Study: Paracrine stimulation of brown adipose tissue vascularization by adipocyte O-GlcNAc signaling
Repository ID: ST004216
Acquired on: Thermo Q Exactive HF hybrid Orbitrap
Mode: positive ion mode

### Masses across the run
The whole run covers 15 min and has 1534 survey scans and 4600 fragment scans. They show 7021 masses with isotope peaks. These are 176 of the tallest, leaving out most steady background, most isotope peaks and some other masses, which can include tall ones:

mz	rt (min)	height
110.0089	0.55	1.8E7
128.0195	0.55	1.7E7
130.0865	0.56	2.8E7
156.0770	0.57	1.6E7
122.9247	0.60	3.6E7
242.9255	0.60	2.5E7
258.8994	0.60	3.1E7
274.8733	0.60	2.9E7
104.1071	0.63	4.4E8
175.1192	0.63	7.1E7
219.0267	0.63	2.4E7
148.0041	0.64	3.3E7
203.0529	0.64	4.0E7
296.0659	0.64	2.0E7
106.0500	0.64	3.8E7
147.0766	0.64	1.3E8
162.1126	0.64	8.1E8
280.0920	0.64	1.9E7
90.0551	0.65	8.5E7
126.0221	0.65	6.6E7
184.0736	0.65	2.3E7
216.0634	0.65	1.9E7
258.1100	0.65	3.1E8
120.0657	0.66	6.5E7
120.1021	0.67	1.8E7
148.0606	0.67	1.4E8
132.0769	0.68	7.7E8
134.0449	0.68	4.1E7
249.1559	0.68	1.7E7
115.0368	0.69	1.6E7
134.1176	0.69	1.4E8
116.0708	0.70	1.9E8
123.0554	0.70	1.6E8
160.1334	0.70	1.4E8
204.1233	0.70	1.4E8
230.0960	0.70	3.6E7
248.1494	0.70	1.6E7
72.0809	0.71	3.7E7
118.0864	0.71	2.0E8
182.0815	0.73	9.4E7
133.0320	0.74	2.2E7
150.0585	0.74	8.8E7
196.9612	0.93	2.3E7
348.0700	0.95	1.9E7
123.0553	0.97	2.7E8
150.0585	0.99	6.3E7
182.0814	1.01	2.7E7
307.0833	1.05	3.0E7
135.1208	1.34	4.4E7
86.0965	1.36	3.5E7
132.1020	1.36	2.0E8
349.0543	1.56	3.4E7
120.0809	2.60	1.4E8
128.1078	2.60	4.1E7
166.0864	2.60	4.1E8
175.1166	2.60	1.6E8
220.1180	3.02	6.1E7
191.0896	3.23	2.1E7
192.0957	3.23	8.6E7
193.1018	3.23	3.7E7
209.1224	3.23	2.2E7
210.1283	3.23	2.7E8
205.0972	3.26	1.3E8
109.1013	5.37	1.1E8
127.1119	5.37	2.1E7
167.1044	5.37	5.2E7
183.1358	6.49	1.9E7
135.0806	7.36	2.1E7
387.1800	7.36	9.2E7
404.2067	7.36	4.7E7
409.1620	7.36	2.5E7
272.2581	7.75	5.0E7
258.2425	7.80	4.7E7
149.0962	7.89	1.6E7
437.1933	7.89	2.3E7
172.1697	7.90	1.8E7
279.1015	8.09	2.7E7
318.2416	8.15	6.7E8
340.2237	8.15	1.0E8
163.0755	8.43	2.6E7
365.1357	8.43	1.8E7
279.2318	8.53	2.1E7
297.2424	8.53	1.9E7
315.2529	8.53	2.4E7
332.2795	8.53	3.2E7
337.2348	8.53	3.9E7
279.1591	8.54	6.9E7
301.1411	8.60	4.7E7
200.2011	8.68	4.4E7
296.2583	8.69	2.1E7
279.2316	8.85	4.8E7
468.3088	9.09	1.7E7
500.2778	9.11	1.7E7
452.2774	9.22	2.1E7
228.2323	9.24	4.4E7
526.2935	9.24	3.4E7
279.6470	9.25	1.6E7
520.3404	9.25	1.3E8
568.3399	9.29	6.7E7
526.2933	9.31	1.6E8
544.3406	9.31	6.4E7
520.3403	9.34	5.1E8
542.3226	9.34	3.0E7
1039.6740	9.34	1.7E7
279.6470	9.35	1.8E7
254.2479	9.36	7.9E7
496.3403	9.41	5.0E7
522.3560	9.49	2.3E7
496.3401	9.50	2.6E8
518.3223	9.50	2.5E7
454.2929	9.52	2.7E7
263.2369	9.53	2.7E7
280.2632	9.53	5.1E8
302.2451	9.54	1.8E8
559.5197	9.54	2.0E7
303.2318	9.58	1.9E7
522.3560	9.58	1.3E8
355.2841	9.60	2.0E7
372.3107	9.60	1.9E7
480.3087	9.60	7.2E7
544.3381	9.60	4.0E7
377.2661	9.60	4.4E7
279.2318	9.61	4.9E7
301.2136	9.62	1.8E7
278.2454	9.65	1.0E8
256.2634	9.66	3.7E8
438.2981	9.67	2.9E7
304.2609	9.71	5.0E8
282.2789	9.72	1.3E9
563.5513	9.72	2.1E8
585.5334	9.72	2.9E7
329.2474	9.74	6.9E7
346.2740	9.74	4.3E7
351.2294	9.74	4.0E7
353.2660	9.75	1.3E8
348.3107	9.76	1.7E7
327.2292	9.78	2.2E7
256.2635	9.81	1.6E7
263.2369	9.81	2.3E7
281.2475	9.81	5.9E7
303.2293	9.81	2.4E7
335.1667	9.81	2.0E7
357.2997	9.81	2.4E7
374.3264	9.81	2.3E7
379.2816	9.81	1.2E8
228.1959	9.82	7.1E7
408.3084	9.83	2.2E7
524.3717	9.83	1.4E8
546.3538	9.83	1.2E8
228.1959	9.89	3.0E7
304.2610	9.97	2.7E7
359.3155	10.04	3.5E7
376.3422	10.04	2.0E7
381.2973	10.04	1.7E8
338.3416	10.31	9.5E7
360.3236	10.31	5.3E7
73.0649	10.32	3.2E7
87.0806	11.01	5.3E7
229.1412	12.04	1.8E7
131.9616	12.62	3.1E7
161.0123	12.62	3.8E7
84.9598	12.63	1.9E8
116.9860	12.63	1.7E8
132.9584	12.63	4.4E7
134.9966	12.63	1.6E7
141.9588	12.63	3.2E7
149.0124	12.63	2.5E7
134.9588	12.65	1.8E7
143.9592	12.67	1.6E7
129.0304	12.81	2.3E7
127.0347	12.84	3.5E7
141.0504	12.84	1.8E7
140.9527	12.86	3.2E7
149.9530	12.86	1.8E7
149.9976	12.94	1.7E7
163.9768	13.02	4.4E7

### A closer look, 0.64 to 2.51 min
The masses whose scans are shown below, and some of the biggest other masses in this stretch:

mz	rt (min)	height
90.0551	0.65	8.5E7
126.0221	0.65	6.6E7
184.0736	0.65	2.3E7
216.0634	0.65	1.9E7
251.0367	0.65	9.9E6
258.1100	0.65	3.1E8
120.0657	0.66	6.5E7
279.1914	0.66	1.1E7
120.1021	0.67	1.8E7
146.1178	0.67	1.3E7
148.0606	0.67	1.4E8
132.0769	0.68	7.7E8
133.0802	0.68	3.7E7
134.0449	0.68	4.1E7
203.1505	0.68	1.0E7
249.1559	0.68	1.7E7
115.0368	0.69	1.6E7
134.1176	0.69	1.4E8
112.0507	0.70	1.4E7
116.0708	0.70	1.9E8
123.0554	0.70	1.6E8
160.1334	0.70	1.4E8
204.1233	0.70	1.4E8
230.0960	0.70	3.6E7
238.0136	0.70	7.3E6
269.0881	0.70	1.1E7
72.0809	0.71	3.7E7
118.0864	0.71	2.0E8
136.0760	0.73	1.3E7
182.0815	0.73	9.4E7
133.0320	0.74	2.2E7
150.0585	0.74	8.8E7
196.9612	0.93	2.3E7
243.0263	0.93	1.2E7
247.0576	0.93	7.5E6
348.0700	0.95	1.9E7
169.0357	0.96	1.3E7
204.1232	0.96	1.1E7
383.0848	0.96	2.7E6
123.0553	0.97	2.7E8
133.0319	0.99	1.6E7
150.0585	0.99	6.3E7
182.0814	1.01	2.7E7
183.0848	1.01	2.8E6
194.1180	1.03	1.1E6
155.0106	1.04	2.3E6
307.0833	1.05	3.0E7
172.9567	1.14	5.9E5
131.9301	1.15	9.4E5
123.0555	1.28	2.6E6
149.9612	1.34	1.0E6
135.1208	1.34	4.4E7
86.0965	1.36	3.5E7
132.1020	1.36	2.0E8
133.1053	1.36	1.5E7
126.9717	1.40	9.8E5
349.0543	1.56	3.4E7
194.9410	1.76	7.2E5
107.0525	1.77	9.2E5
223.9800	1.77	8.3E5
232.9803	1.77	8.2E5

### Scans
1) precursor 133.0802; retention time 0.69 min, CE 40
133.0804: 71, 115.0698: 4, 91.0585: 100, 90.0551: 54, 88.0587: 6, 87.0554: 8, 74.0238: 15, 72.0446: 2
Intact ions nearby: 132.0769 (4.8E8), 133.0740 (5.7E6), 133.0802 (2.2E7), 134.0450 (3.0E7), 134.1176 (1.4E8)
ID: The ion is C4H10N3O2+. The selected precursor is its M+1 isotope peak.

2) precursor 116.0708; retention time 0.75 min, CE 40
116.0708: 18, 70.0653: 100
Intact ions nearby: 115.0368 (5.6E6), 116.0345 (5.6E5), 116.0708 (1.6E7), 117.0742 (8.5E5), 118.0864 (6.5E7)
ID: Likely Proline, O=C(O)C1CCCN1 (C5H9NO2, [M+H]+). Estimated probability 0.78.
Peaks: 70.0653 C4H8N+ pyrrolinium (proline/pyrrolidine immonium) | 116.0708 precursor
Ranked candidates for C5H9NO2 [M+H]+: Proline, O=C(O)C1CCCN1 0.78 | something else 0.22

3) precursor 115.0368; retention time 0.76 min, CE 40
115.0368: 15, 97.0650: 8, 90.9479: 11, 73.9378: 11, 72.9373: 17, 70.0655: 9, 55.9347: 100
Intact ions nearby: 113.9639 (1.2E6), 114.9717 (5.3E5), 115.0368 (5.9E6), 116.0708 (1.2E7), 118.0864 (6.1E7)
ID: Unknown.

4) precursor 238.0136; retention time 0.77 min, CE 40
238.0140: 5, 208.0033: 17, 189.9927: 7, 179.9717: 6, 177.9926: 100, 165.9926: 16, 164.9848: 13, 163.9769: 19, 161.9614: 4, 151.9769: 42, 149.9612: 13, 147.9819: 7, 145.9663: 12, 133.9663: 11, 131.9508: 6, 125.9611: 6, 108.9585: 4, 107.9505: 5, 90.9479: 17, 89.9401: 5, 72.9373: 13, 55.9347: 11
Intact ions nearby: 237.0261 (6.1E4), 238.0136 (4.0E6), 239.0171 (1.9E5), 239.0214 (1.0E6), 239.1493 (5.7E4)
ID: Reads as inorganic or metal-containing ion. Estimated probability 0.80.

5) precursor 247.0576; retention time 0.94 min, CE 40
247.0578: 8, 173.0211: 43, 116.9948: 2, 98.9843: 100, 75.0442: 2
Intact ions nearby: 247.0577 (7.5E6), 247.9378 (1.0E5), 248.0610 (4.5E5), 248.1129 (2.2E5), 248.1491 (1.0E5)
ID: Likely glycero-3-phospho-(1'-glycerol), O=P(O)(OCC(O)CO)OCC(O)CO (C6H15O8P, [M+H]+). Estimated probability 0.72.
Peaks: 98.9843 H4O4P+ | 173.0211 C3H10O6P+ loss of C3H6O2 | 247.0578 precursor
Ranked candidates for C6H15O8P [M+H]+: glycero-3-phospho-(1'-glycerol), O=P(O)(OCC(O)CO)OCC(O)CO 0.72 | O=P(O)(OCC(O)CO)OC(CO)CO 0.04 | something else 0.24

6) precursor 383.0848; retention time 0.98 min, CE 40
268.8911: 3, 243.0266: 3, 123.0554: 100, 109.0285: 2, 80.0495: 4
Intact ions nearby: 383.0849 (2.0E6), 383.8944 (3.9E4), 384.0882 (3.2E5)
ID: Candidate ion formulas, none certain: C12H20N2O10P+, score 0.52. The first would be C12H19N2O10P as [M+H]+.

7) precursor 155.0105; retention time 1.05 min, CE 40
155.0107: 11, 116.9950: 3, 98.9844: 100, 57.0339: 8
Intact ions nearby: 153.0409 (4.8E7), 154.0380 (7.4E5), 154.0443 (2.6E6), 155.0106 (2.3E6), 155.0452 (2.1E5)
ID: The ion is C3H8O5P+. Estimated probability 1.00.
Peaks: 57.0339 C3H5O+ loss of H3PO4 | 98.9844 H4O4P+ loss of C3H4O | 155.0107 precursor

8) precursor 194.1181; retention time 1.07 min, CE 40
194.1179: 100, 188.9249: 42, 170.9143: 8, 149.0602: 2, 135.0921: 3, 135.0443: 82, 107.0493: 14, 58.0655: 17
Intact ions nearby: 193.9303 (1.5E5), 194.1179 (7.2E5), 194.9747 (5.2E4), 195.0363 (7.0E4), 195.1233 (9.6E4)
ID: [M]+ of C11H16NO2; best candidate, uncertain: (4-carboxyphenyl)methyl-trimethylazanium, C[N+](C)(C)Cc1ccc(C(=O)O)cc1. Estimated probability 0.68.
Peaks: 58.0655 C3H8N+ | 107.0493 C7H7O+ loss of C4H9NO | 135.0443 C8H7O2+ loss of C3H9N | 194.1179 precursor
Ranked candidates for C11H16NO2 [M]+: (4-carboxyphenyl)methyl-trimethylazanium, C[N+](C)(C)Cc1ccc(C(=O)O)cc1 0.68 | (3-carboxyphenyl)methyl-trimethylazanium, C[N+](C)(C)Cc1cccc(C(=O)O)c1 0.03 | something else 0.29

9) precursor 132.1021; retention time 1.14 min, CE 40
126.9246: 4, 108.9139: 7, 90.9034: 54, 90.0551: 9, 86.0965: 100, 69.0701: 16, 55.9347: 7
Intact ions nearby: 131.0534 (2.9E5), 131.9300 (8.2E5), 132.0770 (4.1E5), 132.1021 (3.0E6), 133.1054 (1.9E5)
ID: Tentatively Leucine, CC(C)CC(N)C(=O)O or a related isomer (C6H13NO2, [M+H]+). Estimated probability 0.52.
Peaks: 69.0701 C5H9+ loss of CH5NO2 | 86.0965 C5H12N+ loss of CH2O2 | 90.0551 C3H8NO2+ loss of C3H6

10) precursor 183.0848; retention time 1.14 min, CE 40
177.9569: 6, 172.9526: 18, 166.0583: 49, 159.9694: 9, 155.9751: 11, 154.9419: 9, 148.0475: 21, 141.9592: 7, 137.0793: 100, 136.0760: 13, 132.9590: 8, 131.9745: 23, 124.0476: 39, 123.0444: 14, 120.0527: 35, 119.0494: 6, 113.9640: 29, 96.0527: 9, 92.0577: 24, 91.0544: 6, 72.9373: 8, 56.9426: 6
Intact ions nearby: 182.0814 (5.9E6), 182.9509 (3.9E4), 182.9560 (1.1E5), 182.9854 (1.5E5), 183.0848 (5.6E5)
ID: The ion is C9H12NO3+. The selected precursor is its M+1 isotope peak.

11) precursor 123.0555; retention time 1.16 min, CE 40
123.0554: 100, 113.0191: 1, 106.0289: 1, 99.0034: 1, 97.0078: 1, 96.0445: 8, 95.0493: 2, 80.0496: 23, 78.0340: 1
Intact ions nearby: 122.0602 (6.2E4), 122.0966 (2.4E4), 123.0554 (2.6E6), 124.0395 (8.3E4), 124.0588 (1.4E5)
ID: [M+H]+ of C6H6N2O; best candidate, uncertain: Nicotinamide, NC(=O)c1cccnc1. Estimated probability 0.70. Class: Pyridines and derivatives.
Peaks: 80.0496 C5H6N+ loss of HNCO | 96.0445 C5H6NO+ loss of HCN | 106.0289 C6H4NO+ loss of NH3 | 123.0554 precursor
Ranked candidates for C6H6N2O [M+H]+: Nicotinamide, NC(=O)c1cccnc1 0.70 | something else 0.30

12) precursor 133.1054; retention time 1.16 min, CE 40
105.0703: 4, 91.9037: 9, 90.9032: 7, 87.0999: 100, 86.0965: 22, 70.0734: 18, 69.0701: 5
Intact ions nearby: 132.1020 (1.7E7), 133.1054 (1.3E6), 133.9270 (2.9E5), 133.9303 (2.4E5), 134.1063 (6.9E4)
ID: The ion is C6H14NO2+. The selected precursor is its M+1 isotope peak.

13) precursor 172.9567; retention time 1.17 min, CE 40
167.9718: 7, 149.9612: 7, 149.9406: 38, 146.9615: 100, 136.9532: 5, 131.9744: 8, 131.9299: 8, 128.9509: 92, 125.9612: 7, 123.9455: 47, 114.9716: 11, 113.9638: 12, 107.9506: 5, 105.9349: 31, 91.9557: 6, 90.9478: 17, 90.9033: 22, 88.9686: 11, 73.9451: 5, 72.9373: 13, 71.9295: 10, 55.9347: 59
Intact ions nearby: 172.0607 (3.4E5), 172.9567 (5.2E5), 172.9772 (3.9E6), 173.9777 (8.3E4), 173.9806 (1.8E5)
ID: Reads as inorganic or metal-containing ion. Estimated probability 0.80. The spectrum may be mixed.

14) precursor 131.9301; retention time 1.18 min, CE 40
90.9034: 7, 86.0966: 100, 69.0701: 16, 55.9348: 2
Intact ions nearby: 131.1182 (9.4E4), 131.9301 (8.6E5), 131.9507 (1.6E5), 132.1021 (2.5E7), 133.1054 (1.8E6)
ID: Reads as inorganic or metal-containing ion. This scan alone may not settle the call. Estimated probability 0.78. The spectrum may be mixed.

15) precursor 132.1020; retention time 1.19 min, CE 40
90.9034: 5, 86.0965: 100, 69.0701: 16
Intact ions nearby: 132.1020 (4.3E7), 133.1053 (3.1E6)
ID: Ion C6H14NO2+, likely [M+H]+ of C6H13NO2; structure open. Estimated probability 0.84. Class: Carboxylic acids and derivatives.
Peaks: 69.0701 C5H9+ loss of CH5NO2 | 86.0965 C5H12N+ loss of CH2O2

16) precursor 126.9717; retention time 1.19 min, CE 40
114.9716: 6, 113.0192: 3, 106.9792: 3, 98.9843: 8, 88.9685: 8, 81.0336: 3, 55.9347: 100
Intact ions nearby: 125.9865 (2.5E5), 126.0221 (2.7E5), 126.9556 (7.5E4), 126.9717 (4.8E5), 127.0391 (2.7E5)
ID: Reads as inorganic or metal-containing ion. Estimated probability 0.80. The spectrum may be mixed.

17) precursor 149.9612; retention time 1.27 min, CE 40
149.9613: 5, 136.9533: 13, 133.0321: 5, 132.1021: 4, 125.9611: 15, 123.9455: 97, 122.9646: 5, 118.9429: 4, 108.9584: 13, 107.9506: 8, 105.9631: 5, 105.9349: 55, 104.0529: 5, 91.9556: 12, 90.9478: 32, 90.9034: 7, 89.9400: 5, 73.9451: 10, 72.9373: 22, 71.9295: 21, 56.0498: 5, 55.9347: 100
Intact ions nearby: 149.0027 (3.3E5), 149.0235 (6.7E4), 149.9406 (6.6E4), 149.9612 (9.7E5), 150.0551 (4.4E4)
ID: Reads as inorganic or metal-containing ion. Estimated probability 0.80.

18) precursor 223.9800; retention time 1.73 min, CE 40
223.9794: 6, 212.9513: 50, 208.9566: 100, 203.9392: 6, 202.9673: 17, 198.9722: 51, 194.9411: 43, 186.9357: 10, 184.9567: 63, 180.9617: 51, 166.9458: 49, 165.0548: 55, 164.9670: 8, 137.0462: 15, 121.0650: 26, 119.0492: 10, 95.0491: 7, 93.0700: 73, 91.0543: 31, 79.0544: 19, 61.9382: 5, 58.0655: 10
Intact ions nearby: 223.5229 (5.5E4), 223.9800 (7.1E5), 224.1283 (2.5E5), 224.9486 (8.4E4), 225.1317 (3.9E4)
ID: Reads as inorganic or metal-containing ion. Estimated probability 0.80.

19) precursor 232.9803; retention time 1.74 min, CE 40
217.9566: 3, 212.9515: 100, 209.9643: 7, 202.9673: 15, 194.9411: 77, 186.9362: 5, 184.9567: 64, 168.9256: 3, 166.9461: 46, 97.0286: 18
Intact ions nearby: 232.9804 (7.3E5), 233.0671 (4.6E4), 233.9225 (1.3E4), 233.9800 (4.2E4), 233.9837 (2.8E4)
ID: Reads as inorganic or metal-containing ion. Estimated probability 0.80.

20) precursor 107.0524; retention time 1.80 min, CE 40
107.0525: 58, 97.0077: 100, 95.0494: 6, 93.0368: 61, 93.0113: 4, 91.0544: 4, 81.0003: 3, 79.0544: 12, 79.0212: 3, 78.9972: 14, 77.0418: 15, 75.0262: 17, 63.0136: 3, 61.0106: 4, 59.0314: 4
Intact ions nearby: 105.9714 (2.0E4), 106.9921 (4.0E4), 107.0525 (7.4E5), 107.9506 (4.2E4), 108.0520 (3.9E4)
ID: Ion formula probably C4H11OS+. The call may need more than this one scan.

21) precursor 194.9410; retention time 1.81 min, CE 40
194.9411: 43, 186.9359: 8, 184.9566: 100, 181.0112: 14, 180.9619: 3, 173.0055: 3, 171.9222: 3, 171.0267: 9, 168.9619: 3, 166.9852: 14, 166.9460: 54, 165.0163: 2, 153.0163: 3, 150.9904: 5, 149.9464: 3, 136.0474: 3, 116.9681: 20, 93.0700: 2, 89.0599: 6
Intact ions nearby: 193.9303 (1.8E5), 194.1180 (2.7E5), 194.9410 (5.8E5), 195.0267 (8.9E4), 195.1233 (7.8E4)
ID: Reads as inorganic or metal-containing ion. Estimated probability 0.80.

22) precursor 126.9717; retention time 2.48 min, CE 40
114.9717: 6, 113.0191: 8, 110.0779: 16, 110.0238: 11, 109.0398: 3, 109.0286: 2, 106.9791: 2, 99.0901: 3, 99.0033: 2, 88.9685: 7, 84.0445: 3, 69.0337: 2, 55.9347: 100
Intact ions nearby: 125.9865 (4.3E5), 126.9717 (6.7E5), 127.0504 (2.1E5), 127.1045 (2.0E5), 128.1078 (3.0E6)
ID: Reads as inorganic or metal-containing ion. Estimated probability 0.80. The spectrum may be mixed.

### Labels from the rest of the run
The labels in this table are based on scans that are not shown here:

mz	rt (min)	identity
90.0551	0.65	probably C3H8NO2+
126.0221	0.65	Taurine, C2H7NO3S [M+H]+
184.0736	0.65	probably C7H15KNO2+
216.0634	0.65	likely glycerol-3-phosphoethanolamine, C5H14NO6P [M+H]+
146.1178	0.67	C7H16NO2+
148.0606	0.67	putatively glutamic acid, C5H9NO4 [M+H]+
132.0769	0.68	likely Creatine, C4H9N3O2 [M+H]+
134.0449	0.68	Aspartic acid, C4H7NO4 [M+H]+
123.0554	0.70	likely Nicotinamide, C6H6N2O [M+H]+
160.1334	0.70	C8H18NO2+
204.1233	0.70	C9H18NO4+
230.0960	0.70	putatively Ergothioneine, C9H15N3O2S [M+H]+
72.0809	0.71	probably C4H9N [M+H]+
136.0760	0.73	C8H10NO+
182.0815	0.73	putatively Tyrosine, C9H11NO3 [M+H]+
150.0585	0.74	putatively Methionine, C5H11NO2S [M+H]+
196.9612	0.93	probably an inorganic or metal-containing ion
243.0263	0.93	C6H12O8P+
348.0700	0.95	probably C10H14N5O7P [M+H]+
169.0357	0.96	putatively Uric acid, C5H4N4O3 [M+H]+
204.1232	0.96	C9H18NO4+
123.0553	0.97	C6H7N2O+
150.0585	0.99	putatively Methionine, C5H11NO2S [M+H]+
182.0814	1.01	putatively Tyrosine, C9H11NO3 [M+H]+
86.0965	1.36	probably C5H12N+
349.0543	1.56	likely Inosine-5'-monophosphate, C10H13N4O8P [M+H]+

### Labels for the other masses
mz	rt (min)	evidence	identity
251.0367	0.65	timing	probably [2M+H]+ of the molecule that gives 126.0221 (Taurine)
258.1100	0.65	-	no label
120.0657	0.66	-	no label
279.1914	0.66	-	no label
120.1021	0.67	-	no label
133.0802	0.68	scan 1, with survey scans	probably an isotope peak of 132.0769
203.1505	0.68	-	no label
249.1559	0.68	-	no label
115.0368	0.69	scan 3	no label
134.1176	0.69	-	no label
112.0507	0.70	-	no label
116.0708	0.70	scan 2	likely Proline, C5H9NO2 [M+H]+
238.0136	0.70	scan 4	probably an inorganic or metal-containing ion
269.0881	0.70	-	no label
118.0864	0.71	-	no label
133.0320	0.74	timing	probably [M+H-NH3]+ of the molecule that gives 150.0585 (putatively Methionine)
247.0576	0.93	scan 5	likely glycero-3-phospho-(1'-glycerol), C6H15O8P [M+H]+
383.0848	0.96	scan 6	no label
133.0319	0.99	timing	probably [M+H-NH3]+ of the molecule that gives 150.0585 (putatively Methionine)
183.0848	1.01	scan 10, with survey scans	probably an isotope peak of 182.0814
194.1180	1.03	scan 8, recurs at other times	tentatively (4-carboxyphenyl)methyl-trimethylazanium, C11H16NO2 [M]+, usually a lab contaminant (perhaps background, or a peak's tail)
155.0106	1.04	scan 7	C3H8O5P+
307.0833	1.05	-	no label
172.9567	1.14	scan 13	probably an inorganic or metal-containing ion
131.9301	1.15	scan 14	probably an inorganic or metal-containing ion
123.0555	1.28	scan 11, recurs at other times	tentatively Nicotinamide, C6H6N2O [M+H]+ (perhaps background, or a peak's tail)
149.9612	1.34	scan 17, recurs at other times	probably an inorganic or metal-containing ion (perhaps background, or a peak's tail)
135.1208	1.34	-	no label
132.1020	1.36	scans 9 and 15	tentatively Leucine or an isomer, C6H13NO2 [M+H]+
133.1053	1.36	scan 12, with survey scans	probably an isotope peak of 132.1020
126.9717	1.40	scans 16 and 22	probably an inorganic or metal-containing ion
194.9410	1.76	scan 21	probably an inorganic or metal-containing ion
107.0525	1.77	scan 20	tentatively C4H11OS+
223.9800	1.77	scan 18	probably an inorganic or metal-containing ion
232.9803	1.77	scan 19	probably an inorganic or metal-containing ion

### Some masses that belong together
- At 0.65 min, 2 masses probably come from one molecule, Taurine (C2H7NO3S): 126.0221 [M+H]+ and 251.0367 [2M+H]+.
- At 0.74 min, 2 masses probably come from one molecule, putatively Methionine (C5H11NO2S): 150.0585 [M+H]+ and 133.0320 [M+H-NH3]+.
- At 0.99 min, 2 masses probably come from one molecule, putatively Methionine (C5H11NO2S): 150.0585 [M+H]+ and 133.0319 [M+H-NH3]+.